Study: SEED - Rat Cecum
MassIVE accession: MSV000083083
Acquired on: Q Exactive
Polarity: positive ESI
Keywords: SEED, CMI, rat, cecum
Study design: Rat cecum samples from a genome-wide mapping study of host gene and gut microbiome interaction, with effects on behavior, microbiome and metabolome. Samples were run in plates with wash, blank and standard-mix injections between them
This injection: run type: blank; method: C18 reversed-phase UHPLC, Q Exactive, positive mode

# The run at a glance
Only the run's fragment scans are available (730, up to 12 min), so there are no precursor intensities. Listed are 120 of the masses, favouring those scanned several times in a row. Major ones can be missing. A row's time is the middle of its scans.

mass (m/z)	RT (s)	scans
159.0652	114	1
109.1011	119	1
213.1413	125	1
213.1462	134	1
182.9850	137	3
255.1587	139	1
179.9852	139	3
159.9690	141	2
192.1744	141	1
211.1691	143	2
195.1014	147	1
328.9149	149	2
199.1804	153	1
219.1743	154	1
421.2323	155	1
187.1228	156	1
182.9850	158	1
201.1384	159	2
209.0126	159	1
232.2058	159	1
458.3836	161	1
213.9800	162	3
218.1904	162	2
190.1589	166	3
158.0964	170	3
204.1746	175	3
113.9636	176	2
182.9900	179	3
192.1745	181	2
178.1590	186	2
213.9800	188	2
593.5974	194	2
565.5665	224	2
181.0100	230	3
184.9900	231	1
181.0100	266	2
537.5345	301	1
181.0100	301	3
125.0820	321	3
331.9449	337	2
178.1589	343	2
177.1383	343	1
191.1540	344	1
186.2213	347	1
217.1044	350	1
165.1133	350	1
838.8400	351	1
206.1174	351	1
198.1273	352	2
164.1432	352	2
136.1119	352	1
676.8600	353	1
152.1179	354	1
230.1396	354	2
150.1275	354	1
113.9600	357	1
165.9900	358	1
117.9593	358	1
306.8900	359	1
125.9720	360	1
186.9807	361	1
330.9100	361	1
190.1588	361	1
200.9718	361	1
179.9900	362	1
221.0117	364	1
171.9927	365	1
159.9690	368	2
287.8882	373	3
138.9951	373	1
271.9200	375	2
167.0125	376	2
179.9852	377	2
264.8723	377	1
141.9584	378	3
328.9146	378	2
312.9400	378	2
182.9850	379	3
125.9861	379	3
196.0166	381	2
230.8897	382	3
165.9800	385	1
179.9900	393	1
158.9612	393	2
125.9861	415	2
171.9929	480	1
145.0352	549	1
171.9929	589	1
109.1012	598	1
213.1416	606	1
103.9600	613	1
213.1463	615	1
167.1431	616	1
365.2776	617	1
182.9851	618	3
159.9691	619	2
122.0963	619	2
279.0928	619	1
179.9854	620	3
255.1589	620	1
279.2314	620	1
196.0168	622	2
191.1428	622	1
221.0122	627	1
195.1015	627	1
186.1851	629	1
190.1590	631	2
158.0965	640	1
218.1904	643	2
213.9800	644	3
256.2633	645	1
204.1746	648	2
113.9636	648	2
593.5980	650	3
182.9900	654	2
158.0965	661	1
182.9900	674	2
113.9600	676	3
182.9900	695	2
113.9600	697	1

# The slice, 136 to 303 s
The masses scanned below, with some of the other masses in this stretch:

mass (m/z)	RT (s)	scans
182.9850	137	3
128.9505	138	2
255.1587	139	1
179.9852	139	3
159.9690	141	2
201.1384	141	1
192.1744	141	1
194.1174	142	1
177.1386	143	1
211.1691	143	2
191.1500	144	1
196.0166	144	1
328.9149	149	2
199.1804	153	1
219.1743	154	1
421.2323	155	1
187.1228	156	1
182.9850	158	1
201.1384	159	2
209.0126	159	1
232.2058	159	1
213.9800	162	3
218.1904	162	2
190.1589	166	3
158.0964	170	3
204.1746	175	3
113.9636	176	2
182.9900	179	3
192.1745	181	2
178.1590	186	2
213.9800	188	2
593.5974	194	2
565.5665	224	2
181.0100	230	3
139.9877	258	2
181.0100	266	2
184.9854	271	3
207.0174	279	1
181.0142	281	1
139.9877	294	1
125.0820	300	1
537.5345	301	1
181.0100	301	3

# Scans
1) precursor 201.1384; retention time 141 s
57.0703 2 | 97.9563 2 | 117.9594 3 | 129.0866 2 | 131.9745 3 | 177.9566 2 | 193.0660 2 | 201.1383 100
Likely inorganic or metal-containing ion. A better scan would help confirm this.

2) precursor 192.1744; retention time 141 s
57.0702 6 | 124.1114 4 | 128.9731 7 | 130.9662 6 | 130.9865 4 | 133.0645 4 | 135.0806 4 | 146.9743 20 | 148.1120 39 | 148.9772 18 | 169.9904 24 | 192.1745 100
Ion formula C13H22N+; adduct and structure open.

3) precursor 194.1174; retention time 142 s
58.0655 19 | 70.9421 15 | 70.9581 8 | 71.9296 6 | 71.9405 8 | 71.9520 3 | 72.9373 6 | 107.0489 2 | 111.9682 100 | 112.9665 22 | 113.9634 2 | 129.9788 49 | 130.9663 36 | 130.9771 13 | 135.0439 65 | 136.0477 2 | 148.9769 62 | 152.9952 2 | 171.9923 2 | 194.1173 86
C11H16NO2+; most likely C11H16NO2 as [M]+. No structure assigned. Much of the strong signal is not assigned to this ion.

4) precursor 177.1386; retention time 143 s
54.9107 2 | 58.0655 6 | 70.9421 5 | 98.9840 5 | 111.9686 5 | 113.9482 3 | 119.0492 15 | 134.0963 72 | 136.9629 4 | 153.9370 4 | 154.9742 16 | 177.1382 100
Best ion formula, uncertain: C11H17N2+.
Assigned peaks:
  m/z 177.1382 C11H17N2+ precursor
  m/z 134.0963 C9H12N+
  m/z 58.0655 C3H8N+

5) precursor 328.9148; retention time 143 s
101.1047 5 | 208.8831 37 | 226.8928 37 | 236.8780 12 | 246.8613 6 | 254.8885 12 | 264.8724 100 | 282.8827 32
Likely inorganic or metal-containing ion.

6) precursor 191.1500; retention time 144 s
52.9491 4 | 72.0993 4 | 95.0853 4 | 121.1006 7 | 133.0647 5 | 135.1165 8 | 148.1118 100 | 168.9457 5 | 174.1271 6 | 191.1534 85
No confident match or formula.

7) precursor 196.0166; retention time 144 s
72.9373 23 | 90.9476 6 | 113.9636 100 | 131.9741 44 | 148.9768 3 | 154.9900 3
Likely inorganic or metal-containing ion.

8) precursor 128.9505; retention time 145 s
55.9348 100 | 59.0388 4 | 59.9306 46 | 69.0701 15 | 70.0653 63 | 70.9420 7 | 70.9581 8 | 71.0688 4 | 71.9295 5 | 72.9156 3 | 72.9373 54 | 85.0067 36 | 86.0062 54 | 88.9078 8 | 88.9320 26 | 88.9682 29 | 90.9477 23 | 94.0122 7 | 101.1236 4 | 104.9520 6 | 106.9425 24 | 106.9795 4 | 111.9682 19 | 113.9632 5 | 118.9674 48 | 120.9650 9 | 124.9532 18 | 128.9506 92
Likely inorganic or metal-containing ion.

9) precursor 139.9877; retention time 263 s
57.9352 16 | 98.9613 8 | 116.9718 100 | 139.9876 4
Likely inorganic or metal-containing ion.

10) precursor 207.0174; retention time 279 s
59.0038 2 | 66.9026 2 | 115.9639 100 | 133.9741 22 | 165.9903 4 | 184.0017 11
Likely inorganic or metal-containing ion.

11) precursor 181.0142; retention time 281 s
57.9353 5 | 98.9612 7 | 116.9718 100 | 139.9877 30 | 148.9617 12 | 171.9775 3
Likely inorganic or metal-containing ion.

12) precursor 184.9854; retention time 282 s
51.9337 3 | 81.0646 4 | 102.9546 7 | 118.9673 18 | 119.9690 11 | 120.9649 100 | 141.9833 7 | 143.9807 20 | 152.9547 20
Likely inorganic or metal-containing ion.

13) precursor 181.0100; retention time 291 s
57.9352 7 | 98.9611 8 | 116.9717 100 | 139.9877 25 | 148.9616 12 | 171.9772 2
Likely inorganic or metal-containing ion.

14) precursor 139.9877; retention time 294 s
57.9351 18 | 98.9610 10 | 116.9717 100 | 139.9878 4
Likely inorganic or metal-containing ion.

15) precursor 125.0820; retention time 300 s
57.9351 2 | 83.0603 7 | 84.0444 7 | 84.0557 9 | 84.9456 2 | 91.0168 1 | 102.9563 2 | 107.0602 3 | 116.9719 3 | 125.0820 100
Best ion formula, uncertain: C5H9N4+.

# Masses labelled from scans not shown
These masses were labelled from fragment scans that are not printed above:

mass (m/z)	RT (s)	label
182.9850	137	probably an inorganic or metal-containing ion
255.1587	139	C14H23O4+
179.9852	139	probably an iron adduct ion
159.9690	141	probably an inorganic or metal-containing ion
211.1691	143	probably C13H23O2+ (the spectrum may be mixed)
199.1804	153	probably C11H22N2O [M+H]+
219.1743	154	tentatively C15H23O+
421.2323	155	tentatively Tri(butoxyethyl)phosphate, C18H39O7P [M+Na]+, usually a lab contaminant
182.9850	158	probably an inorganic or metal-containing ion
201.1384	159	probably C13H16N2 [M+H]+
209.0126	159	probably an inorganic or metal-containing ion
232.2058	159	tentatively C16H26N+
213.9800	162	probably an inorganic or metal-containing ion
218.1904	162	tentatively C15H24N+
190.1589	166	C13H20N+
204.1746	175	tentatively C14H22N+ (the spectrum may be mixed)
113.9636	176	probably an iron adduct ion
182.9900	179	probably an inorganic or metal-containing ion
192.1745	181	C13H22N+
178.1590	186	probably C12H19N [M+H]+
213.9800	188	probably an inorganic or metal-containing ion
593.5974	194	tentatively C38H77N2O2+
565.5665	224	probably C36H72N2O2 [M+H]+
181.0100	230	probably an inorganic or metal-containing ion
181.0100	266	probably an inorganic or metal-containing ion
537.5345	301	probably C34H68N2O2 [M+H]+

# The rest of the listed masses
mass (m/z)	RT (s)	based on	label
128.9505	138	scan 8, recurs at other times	probably an inorganic or metal-containing ion (perhaps background, or a peak's tail)
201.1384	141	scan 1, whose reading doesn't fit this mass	unassigned
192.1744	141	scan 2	probably C13H22N+
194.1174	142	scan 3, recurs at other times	probably C11H16NO2 [M]+ (the spectrum may be mixed) (perhaps background, or a peak's tail)
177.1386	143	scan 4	tentatively C11H17N2+
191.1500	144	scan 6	unassigned
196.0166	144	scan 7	probably an inorganic or metal-containing ion
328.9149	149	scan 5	probably an inorganic or metal-containing ion
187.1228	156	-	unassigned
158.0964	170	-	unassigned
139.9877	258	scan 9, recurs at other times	probably an inorganic or metal-containing ion (perhaps background, or a peak's tail)
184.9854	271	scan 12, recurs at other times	probably an inorganic or metal-containing ion (perhaps background, or a peak's tail)
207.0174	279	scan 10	probably an inorganic or metal-containing ion
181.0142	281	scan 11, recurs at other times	probably an inorganic or metal-containing ion (perhaps background, or a peak's tail)
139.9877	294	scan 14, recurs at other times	probably an inorganic or metal-containing ion (perhaps background, or a peak's tail)
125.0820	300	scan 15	tentatively C5H9N4+
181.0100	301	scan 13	probably an inorganic or metal-containing ion